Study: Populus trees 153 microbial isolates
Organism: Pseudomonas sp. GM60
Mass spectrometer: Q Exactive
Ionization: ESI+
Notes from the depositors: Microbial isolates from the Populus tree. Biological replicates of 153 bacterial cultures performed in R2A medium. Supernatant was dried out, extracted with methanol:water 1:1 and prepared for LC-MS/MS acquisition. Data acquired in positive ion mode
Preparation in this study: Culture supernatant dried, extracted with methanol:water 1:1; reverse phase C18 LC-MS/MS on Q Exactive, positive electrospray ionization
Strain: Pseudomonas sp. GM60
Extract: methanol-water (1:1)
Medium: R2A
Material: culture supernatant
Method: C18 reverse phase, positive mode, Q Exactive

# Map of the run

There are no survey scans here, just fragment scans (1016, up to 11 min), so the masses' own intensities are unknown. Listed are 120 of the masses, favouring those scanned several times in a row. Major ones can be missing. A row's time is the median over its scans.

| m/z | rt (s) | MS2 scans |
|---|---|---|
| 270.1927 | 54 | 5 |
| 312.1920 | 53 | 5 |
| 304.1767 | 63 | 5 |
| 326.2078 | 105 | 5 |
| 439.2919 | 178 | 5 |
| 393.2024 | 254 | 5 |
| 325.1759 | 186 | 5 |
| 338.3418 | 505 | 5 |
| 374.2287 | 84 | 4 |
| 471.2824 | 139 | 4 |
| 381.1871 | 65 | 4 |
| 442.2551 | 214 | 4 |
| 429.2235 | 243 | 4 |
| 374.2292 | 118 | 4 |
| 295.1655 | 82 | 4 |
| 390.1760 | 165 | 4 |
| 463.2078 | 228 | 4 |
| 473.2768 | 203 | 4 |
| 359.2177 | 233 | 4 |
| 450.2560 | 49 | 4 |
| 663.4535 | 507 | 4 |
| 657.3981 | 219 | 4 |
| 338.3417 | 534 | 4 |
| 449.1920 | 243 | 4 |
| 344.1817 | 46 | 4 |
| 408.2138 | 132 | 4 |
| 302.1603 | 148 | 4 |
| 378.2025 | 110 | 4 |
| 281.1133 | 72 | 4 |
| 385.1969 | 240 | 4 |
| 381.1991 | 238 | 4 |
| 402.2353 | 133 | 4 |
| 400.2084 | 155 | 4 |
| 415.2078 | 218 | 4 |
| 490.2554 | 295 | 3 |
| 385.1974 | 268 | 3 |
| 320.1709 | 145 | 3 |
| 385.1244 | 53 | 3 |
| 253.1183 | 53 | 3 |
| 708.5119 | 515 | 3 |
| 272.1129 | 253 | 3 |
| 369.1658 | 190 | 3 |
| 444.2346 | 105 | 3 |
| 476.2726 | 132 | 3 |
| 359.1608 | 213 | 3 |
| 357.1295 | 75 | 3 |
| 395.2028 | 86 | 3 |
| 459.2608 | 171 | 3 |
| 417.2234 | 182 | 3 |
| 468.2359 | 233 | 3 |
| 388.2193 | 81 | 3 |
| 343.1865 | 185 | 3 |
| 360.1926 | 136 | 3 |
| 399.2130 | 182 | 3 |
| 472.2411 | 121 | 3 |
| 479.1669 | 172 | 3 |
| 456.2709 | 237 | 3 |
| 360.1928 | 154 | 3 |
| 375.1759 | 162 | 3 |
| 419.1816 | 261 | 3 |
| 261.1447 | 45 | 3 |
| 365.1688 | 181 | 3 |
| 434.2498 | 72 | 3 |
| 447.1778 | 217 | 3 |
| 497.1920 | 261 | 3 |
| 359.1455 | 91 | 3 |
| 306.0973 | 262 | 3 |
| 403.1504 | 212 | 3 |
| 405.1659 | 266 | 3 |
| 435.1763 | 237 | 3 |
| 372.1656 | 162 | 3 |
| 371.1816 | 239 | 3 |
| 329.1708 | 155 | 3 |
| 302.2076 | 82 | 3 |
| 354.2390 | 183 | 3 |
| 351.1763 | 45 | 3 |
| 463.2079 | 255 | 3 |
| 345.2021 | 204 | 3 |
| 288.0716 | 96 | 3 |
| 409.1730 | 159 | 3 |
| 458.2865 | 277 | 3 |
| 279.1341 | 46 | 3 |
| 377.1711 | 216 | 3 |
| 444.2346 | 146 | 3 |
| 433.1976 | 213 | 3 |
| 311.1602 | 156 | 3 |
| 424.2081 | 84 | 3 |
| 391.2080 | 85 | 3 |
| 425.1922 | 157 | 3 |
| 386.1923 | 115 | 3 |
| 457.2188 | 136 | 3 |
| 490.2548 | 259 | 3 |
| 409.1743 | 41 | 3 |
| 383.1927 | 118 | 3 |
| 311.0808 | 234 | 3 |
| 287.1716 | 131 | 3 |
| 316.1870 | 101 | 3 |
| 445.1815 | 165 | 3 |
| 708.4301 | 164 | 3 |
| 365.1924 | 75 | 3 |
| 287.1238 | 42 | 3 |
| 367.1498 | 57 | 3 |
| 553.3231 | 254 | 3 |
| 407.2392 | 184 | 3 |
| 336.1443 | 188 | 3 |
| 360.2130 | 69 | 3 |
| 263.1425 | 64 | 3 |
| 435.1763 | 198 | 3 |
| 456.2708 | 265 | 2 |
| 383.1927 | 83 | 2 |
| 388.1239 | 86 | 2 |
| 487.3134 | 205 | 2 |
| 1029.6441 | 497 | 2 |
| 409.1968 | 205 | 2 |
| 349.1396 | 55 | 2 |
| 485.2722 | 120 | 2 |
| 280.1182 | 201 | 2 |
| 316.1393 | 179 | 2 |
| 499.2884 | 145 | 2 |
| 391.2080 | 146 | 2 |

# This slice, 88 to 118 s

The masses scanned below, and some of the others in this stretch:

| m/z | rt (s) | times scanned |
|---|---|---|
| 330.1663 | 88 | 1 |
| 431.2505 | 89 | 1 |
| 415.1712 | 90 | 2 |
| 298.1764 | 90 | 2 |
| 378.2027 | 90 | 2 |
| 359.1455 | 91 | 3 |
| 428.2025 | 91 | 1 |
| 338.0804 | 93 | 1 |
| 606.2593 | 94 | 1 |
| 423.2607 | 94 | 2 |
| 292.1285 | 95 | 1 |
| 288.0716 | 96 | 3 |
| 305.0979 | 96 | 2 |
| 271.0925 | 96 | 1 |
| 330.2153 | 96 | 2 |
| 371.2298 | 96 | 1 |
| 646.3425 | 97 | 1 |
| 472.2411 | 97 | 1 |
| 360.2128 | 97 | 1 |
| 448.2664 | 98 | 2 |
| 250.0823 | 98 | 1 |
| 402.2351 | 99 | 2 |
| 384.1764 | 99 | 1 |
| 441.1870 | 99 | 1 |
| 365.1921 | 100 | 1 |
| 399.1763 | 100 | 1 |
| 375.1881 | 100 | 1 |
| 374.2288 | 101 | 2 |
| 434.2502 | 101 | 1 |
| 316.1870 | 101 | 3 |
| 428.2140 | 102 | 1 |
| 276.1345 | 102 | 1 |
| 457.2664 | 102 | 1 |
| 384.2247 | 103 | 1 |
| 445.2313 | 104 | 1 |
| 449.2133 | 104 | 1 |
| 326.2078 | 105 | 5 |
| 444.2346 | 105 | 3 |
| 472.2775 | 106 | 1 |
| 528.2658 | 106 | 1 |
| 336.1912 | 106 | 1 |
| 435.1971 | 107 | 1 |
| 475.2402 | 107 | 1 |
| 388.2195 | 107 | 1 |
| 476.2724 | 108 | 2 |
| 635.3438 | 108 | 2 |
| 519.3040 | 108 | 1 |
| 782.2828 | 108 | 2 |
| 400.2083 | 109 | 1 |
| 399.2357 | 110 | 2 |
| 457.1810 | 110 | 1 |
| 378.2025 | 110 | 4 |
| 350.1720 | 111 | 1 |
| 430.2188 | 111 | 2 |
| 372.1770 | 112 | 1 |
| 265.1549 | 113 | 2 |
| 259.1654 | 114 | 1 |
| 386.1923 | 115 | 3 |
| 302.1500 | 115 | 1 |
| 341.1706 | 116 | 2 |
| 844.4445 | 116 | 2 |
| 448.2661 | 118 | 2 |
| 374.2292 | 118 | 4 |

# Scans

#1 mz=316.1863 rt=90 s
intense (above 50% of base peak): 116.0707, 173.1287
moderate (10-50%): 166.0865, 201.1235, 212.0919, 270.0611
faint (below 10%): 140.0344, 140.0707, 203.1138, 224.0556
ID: Tentatively Leu-Ser-Pro, CC(C)CC(N)C(=O)NC(CO)C(=O)N1CCCC1C(=O)O or a related isomer (C14H25N3O5, [M+H]+). (p = 0.51). Class: Carboxylic acids and derivatives.
Fragment ions:
- 116.0707: C5H10NO2+
- 140.0344: C6H6NO3+
- 140.0707: C7H10NO2+
- 166.0865: C9H12NO2+
- 173.1287: C8H17N2O2+
- 201.1235: C9H17N2O3+
- 212.0919: C10H14NO4+

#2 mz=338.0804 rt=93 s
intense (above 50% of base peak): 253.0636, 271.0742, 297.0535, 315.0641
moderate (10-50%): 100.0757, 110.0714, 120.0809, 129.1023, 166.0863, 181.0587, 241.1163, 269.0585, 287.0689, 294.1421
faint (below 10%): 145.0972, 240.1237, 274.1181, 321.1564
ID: By mass alone: 110.0714 C5H8N3+, 100.0757 C5H10NO+.

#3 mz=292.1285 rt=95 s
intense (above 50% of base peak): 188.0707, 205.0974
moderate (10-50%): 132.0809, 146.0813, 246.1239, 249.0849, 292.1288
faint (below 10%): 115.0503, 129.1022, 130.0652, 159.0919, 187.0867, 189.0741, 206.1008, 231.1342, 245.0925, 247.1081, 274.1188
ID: Tentatively NC(CO)C(=O)NC(Cc1c[nH]c2ccccc12)C(=O)O or a related isomer (C14H17N3O4, [M+H]+). (p = 0.70). Class: Carboxylic acids and derivatives.
Fragment ions:
- 115.0503: C4H7N2O2+
- 130.0652: C9H8N+
- 132.0809: C9H10N+
- 146.0813: C6H12NO3+
- 159.0919: C10H11N2+
- 187.0867: C11H11N2O+
- 188.0707: C11H10NO2+
- 205.0974: C11H13N2O2+ loss of C3H5NO2
- 245.0925: C13H13N2O3+ loss of CH5NO
- 246.1239: C13H16N3O2+ loss of CH2O2
- 247.1081: C13H15N2O3+ loss of CH3NO
- 274.1188: C14H16N3O3+ loss of H2O
- 292.1288: precursor

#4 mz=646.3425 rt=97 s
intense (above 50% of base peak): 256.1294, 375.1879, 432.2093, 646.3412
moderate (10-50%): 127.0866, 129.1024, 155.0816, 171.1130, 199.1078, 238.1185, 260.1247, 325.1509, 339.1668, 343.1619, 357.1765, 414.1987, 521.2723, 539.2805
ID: Ion C27H48N7O11+, likely [M+H]+ of C27H47N7O11; structure open. (p = 0.72).
Fragment ions:
- 127.0866: C6H11N2O+
- 155.0816: C7H11N2O2+
- 171.1130: C8H15N2O2+
- 199.1078: C9H15N2O3+
- 238.1185: C11H16N3O3+
- 256.1294: C11H18N3O4+
- 339.1668: C15H23N4O5+
- 343.1619: C14H23N4O6+
- 432.2093: C17H30N5O8+
- 539.2805: C21H41N5O11+•
- 646.3412: precursor

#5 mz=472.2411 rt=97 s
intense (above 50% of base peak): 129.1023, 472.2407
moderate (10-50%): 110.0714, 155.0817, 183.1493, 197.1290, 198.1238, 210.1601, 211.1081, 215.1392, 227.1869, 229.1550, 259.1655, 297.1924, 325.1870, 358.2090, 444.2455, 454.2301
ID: Ion formula probably C20H34N5O8+. A better scan would help confirm this. (p = 0.76).
Fragment ions:
- 110.0714: C5H8N3+
- 155.0817: C7H11N2O2+
- 183.1493: C10H19N2O+
- 197.1290: C10H17N2O2+
- 198.1238: C9H16N3O2+
- 210.1601: C11H20N3O+
- 211.1081: C10H15N2O3+
- 215.1392: C10H19N2O3+
- 227.1869: C11H23N4O+
- 229.1550: C11H21N2O3+
- 259.1655: C12H23N2O4+
- 297.1924: C14H25N4O3+
- 358.2090: C15H28N5O5+
- 444.2455: C19H34N5O7+ loss of CO
- 454.2301: C20H32N5O7+ loss of H2O
- 472.2407: precursor

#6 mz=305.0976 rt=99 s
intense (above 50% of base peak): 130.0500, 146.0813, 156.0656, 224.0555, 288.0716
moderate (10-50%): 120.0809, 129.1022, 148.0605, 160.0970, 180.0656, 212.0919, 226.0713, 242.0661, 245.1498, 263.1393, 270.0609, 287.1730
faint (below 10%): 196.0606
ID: Composition C11H17N2O8+; not identified further. (p = 1.00). Class: Carboxylic acids and derivatives.
Fragment ions:
- 130.0500: C5H8NO3+
- 146.0813: C6H12NO3+
- 148.0605: C5H10NO4+
- 156.0656: C7H10NO3+
- 160.0970: C7H14NO3+
- 180.0656: C9H10NO3+
- 196.0606: C9H10NO4+
- 212.0919: C10H14NO4+ loss of CH3NO4
- 224.0555: C10H10NO5+
- 226.0713: C10H12NO5+ loss of CH5NO3
- 242.0661: C10H12NO6+ loss of CH5NO2
- 270.0609: C11H12NO7+ loss of H2O + NH3
- 288.0716: C11H14NO8+ loss of NH3

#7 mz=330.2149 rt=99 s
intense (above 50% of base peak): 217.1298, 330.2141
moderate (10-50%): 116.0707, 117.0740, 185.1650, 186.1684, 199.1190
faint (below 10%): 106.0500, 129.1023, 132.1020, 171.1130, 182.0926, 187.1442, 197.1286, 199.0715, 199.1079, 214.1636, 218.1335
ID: Ion formula probably C14H28N5O4+. A better scan would help confirm this. (p = 0.66).
Fragment ions:
- 106.0500: C3H8NO3+
- 116.0707: C5H10NO2+
- 132.1020: C6H14NO2+
- 171.1130: C8H15N2O2+
- 182.0926: C8H12N3O2+
- 185.1650: C10H21N2O+
- 187.1442: C9H19N2O2+
- 197.1286: C10H17N2O2+
- 199.0715: C8H11N2O4+
- 199.1079: C9H15N2O3+
- 199.1190: C8H15N4O2+
- 217.1298: C8H17N4O3+
- 330.2141: precursor

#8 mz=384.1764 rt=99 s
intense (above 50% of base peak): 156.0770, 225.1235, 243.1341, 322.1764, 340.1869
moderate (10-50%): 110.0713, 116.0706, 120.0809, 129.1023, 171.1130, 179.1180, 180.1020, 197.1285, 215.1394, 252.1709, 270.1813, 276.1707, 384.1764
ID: Ion formula probably C17H26N3O7+. (p = 0.84).
Fragment ions:
- 110.0713: C5H8N3+
- 116.0706: C5H10NO2+
- 156.0770: C6H10N3O2+
- 171.1130: C8H15N2O2+
- 179.1180: C10H15N2O+
- 180.1020: C10H14NO2+
- 197.1285: C10H17N2O2+
- 215.1394: C10H19N2O3+
- 225.1235: C11H17N2O3+
- 243.1341: C11H19N2O4+
- 252.1709: C13H22N3O2+
- 270.1813: C13H24N3O3+
- 276.1707: C15H22N3O2+
- 322.1764: C16H24N3O4+ loss of CH2O3
- 340.1869: C16H26N3O5+ loss of CO2
- 384.1764: precursor

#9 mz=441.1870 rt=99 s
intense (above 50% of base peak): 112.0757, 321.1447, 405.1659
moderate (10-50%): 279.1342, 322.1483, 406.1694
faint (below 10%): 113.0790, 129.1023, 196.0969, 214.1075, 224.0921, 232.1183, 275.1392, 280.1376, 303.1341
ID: Ion C20H29N2O9+, likely [M+H]+ of C20H28N2O9; structure open. (p = 0.97). Class: Carboxylic acids and derivatives.
Fragment ions:
- 112.0757: C6H10NO+
- 196.0969: C10H14NO3+
- 214.1075: C10H16NO4+
- 224.0921: C11H14NO4+
- 232.1183: C10H18NO5+
- 275.1392: C15H19N2O3+
- 279.1342: C14H19N2O4+
- 303.1341: C16H19N2O4+
- 321.1447: C16H21N2O5+
- 405.1659: C20H25N2O7+ loss of 2 H2O

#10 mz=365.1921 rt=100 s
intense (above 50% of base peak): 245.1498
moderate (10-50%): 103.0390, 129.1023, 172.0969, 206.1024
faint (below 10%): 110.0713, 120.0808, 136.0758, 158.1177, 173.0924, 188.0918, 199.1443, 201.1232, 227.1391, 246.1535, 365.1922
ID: Ion C15H29N2O8+, likely [M+H]+ of C15H28N2O8; structure open. (p = 0.86). Class: Carboxylic acids and derivatives.
Fragment ions:
- 103.0390: C4H7O3+
- 136.0758: C8H10NO+
- 158.1177: C8H16NO2+
- 172.0969: C8H14NO3+
- 173.0924: C7H13N2O3+
- 188.0918: C8H14NO4+
- 199.1443: C10H19N2O2+
- 201.1232: C9H17N2O3+
- 206.1024: C8H16NO5+
- 227.1391: C11H19N2O3+
- 245.1498: C11H21N2O4+
- 365.1922: precursor

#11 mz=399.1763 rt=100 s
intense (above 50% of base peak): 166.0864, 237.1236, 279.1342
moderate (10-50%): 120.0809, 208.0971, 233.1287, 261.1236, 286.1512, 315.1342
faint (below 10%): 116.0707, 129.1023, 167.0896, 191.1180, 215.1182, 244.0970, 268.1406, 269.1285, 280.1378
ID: Ion C18H27N2O8+, likely [M+H]+ of C18H26N2O8; structure open. (p = 0.99). Class: Carboxylic acids and derivatives.
Fragment ions:
- 116.0707: C5H10NO2+
- 166.0864: C9H12NO2+
- 191.1180: C11H15N2O+
- 208.0971: C11H14NO3+
- 215.1182: C13H15N2O+
- 233.1287: C13H17N2O2+
- 237.1236: C12H17N2O3+
- 261.1236: C14H17N2O3+
- 269.1285: C16H17N2O2+
- 279.1342: C14H19N2O4+
- 315.1342: C17H19N2O4+

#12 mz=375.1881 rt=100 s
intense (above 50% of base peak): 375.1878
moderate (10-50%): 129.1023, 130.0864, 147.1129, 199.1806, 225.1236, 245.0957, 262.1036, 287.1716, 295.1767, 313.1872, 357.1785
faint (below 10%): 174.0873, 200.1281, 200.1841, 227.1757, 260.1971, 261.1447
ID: Ion C15H27N4O7+, likely [M+H]+ of C15H26N4O7; structure open. (p = 0.89).
Fragment ions:
- 130.0864: C6H12NO2+
- 147.1129: C6H15N2O2+
- 174.0873: C6H12N3O3+
- 199.1806: C11H23N2O+
- 200.1281: C10H18NO3+
- 225.1236: C11H17N2O3+
- 227.1757: C12H23N2O2+
- 260.1971: C12H26N3O3+
- 261.1447: C11H21N2O5+
- 262.1036: C9H16N3O6+
- 287.1716: C12H23N4O4+ loss of C3H4O3
- 295.1767: C14H23N4O3+ loss of CH4O4
- 313.1872: C14H25N4O4+ loss of CH2O3
- 357.1785: C15H25N4O6+ loss of H2O
- 375.1878: precursor

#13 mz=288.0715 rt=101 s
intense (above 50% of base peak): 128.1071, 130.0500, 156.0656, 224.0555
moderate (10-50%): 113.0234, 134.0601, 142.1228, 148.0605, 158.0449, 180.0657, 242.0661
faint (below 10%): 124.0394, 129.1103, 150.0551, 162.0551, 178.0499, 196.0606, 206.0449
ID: Ion formula probably C11H14NO8+. (p = 0.85). Class: Carboxylic acids and derivatives.
Fragment ions:
- 113.0234: C5H5O3+
- 124.0394: C6H6NO2+
- 130.0500: C5H8NO3+
- 134.0601: C8H8NO+
- 148.0605: C5H10NO4+
- 150.0551: C8H8NO2+
- 156.0656: C7H10NO3+
- 158.0449: C6H8NO4+
- 162.0551: C9H8NO2+
- 178.0499: C9H8NO3+
- 180.0657: C9H10NO3+
- 196.0606: C9H10NO4+ loss of C2H4O4
- 206.0449: C10H8NO4+
- 224.0555: C10H10NO5+ loss of CH2O2 + H2O
- 242.0661: C10H12NO6+ loss of CH2O2

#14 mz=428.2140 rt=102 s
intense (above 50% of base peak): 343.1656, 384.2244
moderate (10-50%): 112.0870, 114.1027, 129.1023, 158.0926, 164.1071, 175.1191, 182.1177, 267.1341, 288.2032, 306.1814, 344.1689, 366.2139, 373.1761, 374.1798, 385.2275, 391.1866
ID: Ranked ion formulas (unconfirmed): C18H30N5O7+ 0.10. Neutral losses: CO2 to 384.2244. By mass alone: 164.1071 C10H14NO+, 158.0926 C6H12N3O2+, 114.1027 C5H12N3+, 112.0870 C5H10N3+.

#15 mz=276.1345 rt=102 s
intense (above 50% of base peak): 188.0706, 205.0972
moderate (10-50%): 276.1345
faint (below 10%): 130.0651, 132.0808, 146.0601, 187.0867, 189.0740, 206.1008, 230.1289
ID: Composition C14H18N3O3+; not identified further. (p = 1.00). Class: Carboxylic acids and derivatives.
Fragment ions:
- 130.0651: C9H8N+
- 132.0808: C9H10N+
- 146.0601: C9H8NO+
- 187.0867: C11H11N2O+ loss of C3H7NO2
- 188.0706: C11H10NO2+ loss of C3H8N2O
- 205.0972: C11H13N2O2+ loss of C3H5NO
- 230.1289: C13H16N3O+ loss of CH2O2
- 276.1345: precursor

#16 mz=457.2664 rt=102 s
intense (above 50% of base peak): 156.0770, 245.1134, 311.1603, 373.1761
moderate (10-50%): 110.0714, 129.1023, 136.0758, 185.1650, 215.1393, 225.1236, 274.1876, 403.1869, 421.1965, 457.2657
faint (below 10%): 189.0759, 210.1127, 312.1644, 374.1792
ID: Ion formula probably C21H37N4O7+. (p = 0.53).
Fragment ions:
- 110.0714: C5H8N3+
- 136.0758: C8H10NO+
- 156.0770: C6H10N3O2+
- 185.1650: C10H21N2O+
- 189.0759: C8H13O5+
- 210.1127: C11H16NO3+
- 215.1393: C10H19N2O3+
- 225.1236: C11H17N2O3+
- 245.1134: C10H17N2O5+
- 311.1603: C15H23N2O5+
- 457.2657: precursor

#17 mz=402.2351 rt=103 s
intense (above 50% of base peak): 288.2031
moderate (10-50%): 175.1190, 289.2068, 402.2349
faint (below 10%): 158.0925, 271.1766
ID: Ion C17H32N5O6+, likely [M+H]+ of C17H31N5O6; structure open. A better scan would help confirm this. (p = 0.77).
Fragment ions:
- 158.0925: C6H12N3O2+
- 175.1190: C6H15N4O2+
- 271.1766: C12H23N4O3+
- 288.2031: C12H26N5O3+
- 402.2349: precursor

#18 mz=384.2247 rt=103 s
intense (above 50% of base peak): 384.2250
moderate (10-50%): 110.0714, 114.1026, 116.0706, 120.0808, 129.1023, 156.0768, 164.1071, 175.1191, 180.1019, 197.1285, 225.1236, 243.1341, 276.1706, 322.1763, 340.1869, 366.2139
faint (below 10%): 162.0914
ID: Ion formula probably C17H30N5O5+. Another ion of the same compound would help confirm this. (p = 0.72).
Fragment ions:
- 110.0714: C5H8N3+
- 114.1026: C5H12N3+
- 116.0706: C5H10NO2+
- 156.0768: C6H10N3O2+
- 162.0914: C10H12NO+
- 164.1071: C10H14NO+
- 175.1191: C6H15N4O2+
- 180.1019: C10H14NO2+
- 197.1285: C10H17N2O2+
- 225.1236: C11H17N2O3+
- 243.1341: C11H19N2O4+
- 276.1706: C15H22N3O2+
- 322.1763: C16H24N3O4+ loss of CH6N2O
- 340.1869: C16H26N3O5+ loss of CH4N2
- 366.2139: C17H28N5O4+ loss of H2O
- 384.2250: precursor

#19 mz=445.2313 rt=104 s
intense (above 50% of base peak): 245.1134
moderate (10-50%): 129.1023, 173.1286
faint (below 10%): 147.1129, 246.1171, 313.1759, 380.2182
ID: Ion C19H33N4O8+, likely [M+H]+ of C19H32N4O8; structure open. (p = 0.84).
Fragment ions:
- 147.1129: C6H15N2O2+
- 173.1286: C8H17N2O2+
- 245.1134: C10H17N2O5+
- 313.1759: C15H25N2O5+

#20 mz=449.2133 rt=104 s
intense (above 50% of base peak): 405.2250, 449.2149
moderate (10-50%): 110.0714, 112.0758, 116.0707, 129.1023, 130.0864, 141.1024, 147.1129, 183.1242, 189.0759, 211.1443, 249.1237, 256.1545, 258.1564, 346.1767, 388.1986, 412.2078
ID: Ion formula probably C20H29N6O6+. A better scan would help confirm this. (p = 0.72).
Fragment ions:
- 110.0714: C5H8N3+
- 112.0758: C6H10NO+
- 116.0707: C5H10NO2+
- 130.0864: C6H12NO2+
- 141.1024: C7H13N2O+
- 147.1129: C6H15N2O2+
- 183.1242: C8H15N4O+
- 189.0759: C8H13O5+
- 211.1443: C11H19N2O2+
- 249.1237: C13H17N2O3+
- 256.1545: C13H22NO4+
- 258.1564: C10H20N5O3+
- 346.1767: C18H24N3O4+
- 388.1986: C19H26N5O4+ loss of CH3NO2
- 405.2250: C19H29N6O4+ loss of CO2
- 449.2149: precursor

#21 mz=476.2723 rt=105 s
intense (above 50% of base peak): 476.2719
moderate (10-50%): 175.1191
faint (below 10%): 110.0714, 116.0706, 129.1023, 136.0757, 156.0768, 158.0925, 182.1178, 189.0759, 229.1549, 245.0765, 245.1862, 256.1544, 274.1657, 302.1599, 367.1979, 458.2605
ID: Ranked ion formulas (unconfirmed): C20H38N5O8+ 0.40. By mass alone: 158.0925 C6H12N3O2+, 156.0768 C6H10N3O2+, 136.0757 C8H10NO+, 116.0706 C5H10NO2+, 110.0714 C5H8N3+. Commonly read as 110.0714 (histidine immonium), though other structures fit.

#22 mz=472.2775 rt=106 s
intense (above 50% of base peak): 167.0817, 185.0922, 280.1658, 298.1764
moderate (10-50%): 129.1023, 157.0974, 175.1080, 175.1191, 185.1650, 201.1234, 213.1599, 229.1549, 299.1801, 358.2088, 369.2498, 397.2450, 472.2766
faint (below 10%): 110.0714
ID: Ion C21H38N5O7+, likely [M+H]+ of C21H37N5O7; structure open. (p = 0.96).
Fragment ions:
- 110.0714: C5H8N3+
- 157.0974: C7H13N2O2+
- 167.0817: C8H11N2O2+
- 175.1080: C7H15N2O3+
- 175.1191: C6H15N4O2+
- 185.0922: C8H13N2O3+
- 185.1650: C10H21N2O+
- 201.1234: C9H17N2O3+
- 213.1599: C11H21N2O2+
- 229.1549: C11H21N2O3+
- 280.1658: C14H22N3O3+
- 298.1764: C14H24N3O4+
- 358.2088: C15H28N5O5+
- 369.2498: C18H33N4O4+
- 397.2450: C19H33N4O5+ loss of C2H5NO2
- 472.2766: precursor

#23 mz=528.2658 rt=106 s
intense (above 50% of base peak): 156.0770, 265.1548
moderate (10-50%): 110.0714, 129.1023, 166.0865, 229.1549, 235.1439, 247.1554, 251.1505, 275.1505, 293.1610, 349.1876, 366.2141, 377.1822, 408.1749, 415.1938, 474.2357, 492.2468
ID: Ion C23H38N5O9+, likely [M+H]+ of C23H37N5O9; structure open. A better scan would help confirm this. (p = 0.74).
Fragment ions:
- 110.0714: C5H8N3+
- 156.0770: C6H10N3O2+
- 166.0865: C9H12NO2+
- 229.1549: C11H21N2O3+
- 235.1439: C13H19N2O2+
- 247.1554: C13H19N4O+
- 251.1505: C12H19N4O2+
- 265.1548: C14H21N2O3+
- 275.1505: C14H19N4O2+
- 293.1610: C14H21N4O3+
- 349.1876: C17H25N4O4+
- 366.2141: C17H28N5O4+
- 415.1938: C18H29N3O8+•
- 474.2357: C23H32N5O6+ loss of 3 H2O
- 492.2468: C23H34N5O7+ loss of 2 H2O

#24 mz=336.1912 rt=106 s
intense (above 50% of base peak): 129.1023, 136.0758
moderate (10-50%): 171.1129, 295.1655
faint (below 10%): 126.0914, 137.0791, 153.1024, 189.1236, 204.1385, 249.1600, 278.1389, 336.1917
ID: Ion C17H26N3O4+, likely [M+H]+ of C17H25N3O4; structure open. (p = 0.99).
Fragment ions:
- 126.0914: C7H12NO+
- 136.0758: C8H10NO+
- 153.1024: C8H13N2O+
- 171.1129: C8H15N2O2+
- 189.1236: C8H17N2O3+
- 204.1385: C13H18NO+
- 249.1600: C14H21N2O2+ loss of C3H5NO2
- 278.1389: C15H20NO4+ loss of C2H6N2
- 295.1655: C15H23N2O4+ loss of C2H3N
- 336.1917: precursor

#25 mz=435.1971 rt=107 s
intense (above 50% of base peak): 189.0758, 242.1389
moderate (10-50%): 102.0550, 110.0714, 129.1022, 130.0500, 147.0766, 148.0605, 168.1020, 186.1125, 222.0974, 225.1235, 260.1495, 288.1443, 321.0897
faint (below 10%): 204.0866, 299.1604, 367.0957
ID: Ion C18H31N2O10+, likely [M+H]+ of C18H30N2O10; structure open. (p = 0.84).
Fragment ions:
- 102.0550: C4H8NO2+
- 130.0500: C5H8NO3+
- 147.0766: C5H11N2O3+
- 148.0605: C5H10NO4+
- 168.1020: C9H14NO2+
- 186.1125: C9H16NO3+
- 189.0758: C8H13O5+
- 204.0866: C8H14NO5+
- 222.0974: C8H16NO6+
- 225.1235: C11H17N2O3+
- 242.1389: C12H20NO4+
- 260.1495: C12H22NO5+
- 288.1443: C13H22NO6+
- 299.1604: C14H23N2O5+

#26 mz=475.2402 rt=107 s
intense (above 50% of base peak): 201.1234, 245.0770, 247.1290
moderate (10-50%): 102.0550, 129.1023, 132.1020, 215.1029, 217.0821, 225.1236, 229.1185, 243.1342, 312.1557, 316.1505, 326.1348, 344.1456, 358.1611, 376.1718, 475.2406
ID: Ion C20H35N4O9+, likely [M+H]+ of C20H34N4O9; structure open. A better scan would help confirm this. (p = 0.88).
Fragment ions:
- 102.0550: C4H8NO2+
- 132.1020: C6H14NO2+
- 201.1234: C9H17N2O3+
- 215.1029: C9H15N2O4+
- 217.0821: C8H13N2O5+
- 225.1236: C11H17N2O3+
- 229.1185: C10H17N2O4+
- 243.1342: C11H19N2O4+
- 245.0770: C9H13N2O6+
- 247.1290: C10H19N2O5+
- 312.1557: C14H22N3O5+
- 316.1505: C13H22N3O6+
- 326.1348: C14H20N3O6+
- 344.1456: C14H22N3O7+
- 358.1611: C15H24N3O7+
- 376.1718: C15H26N3O8+ loss of C5H9NO
- 475.2406: precursor

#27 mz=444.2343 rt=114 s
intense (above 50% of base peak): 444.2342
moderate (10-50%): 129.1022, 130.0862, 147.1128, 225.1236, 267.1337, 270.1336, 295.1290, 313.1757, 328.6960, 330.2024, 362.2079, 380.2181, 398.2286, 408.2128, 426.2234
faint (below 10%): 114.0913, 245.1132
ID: Ion C20H34N3O8+, likely [M+H]+ of C20H33N3O8; structure open. (p = 0.92). Class: Carboxylic acids and derivatives.
Fragment ions:
- 114.0913: C6H12NO+
- 130.0862: C6H12NO2+
- 147.1128: C6H15N2O2+
- 225.1236: C11H17N2O3+
- 245.1132: C10H17N2O5+
- 267.1337: C13H19N2O4+
- 270.1336: C13H20NO5+
- 295.1290: C14H19N2O5+
- 313.1757: C15H25N2O5+
- 330.2024: C15H28N3O5+
- 362.2079: C19H28N3O4+
- 380.2181: C19H30N3O5+ loss of CH2O2 + H2O
- 398.2286: C19H32N3O6+ loss of CH2O2
- 408.2128: C20H30N3O6+ loss of 2 H2O
- 426.2234: C20H32N3O7+ loss of H2O
- 444.2342: precursor

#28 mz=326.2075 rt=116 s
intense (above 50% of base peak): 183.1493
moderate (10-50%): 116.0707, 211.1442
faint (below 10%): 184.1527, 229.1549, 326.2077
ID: Ion C16H28N3O4+, likely [M+H]+ of C16H27N3O4; structure open. (p = 0.99).
Fragment ions:
- 116.0707: C5H10NO2+
- 183.1493: C10H19N2O+
- 211.1442: C11H19N2O2+
- 229.1549: C11H21N2O3+ loss of C5H7NO
- 326.2077: precursor
Structure candidates for C16H27N3O4 [M+H]+, most likely first:
- Pro-Ile-Pro, CCC(C)C(NC(=O)C1CCCN1)C(=O)N1CCCC1C(=O)O, p=47%
- Pro-Leu-Pro, CC(C)CC(NC(=O)C1CCCN1)C(=O)N1CCCC1C(=O)O, p=14%
- not listed, p=39%

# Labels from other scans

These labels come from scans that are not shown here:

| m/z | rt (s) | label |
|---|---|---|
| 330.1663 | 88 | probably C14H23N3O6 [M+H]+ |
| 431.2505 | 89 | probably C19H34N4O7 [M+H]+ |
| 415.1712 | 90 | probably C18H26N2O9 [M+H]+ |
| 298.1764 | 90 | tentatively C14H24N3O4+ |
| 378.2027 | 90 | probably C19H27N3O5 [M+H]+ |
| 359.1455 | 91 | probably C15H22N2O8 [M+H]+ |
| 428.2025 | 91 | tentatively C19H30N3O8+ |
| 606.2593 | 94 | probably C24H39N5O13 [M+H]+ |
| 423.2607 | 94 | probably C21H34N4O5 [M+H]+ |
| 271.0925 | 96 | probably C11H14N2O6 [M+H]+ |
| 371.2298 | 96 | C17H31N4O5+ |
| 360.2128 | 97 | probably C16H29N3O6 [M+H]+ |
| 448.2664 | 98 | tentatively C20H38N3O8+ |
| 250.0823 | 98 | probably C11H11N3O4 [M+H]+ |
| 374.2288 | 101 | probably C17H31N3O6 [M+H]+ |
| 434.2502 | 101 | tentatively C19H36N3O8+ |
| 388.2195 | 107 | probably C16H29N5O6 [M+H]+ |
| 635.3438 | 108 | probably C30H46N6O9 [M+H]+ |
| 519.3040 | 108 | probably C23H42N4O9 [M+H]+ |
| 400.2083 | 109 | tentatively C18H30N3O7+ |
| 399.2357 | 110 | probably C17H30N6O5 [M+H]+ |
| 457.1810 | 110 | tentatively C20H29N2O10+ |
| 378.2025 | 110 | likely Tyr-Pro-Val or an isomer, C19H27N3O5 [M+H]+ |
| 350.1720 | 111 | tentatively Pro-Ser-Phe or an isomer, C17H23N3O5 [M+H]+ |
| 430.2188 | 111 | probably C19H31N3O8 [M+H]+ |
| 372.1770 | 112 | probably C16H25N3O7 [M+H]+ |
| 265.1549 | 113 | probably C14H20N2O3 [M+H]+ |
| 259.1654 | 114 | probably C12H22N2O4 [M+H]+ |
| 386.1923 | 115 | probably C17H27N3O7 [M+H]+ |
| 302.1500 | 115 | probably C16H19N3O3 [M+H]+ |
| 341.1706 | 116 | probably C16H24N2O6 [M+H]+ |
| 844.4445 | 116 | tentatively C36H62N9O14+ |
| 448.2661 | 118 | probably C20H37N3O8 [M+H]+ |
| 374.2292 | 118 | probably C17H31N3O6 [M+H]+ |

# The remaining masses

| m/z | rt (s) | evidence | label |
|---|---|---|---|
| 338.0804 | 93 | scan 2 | no label |
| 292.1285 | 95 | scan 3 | tentatively NC(CO)C(=O)NC(Cc1c[nH]c2ccccc12)C(=O)O or an isomer, C14H17N3O4 [M+H]+ |
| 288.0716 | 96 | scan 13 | tentatively C11H14NO8+ |
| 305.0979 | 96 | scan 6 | C11H17N2O8+ |
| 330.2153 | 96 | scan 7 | tentatively C14H28N5O4+ |
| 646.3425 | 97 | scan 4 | probably C27H47N7O11 [M+H]+ |
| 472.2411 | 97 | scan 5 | tentatively C20H34N5O8+ |
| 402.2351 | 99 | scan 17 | probably C17H31N5O6 [M+H]+ |
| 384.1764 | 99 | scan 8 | tentatively C17H26N3O7+ |
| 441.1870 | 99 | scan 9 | probably C20H28N2O9 [M+H]+ |
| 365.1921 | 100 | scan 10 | probably C15H28N2O8 [M+H]+ |
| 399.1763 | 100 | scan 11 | probably C18H26N2O8 [M+H]+ |
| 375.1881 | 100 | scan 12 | probably C15H26N4O7 [M+H]+ |
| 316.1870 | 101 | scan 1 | tentatively Leu-Ser-Pro or an isomer, C14H25N3O5 [M+H]+ |
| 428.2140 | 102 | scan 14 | no label |
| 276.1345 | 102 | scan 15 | C14H18N3O3+ |
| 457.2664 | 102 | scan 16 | tentatively C21H37N4O7+ |
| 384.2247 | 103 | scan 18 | tentatively C17H30N5O5+ |
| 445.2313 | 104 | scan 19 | probably C19H32N4O8 [M+H]+ |
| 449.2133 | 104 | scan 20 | tentatively C20H29N6O6+ |
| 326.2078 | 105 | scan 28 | probably C16H27N3O4 [M+H]+ |
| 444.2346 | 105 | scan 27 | probably C20H33N3O8 [M+H]+ |
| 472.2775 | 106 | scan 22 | probably C21H37N5O7 [M+H]+ |
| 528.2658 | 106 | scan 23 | probably C23H37N5O9 [M+H]+ |
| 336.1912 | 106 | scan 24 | probably C17H25N3O4 [M+H]+ |
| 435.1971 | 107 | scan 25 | probably C18H30N2O10 [M+H]+ |
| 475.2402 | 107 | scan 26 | probably C20H34N4O9 [M+H]+ |
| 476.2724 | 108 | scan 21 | no label |
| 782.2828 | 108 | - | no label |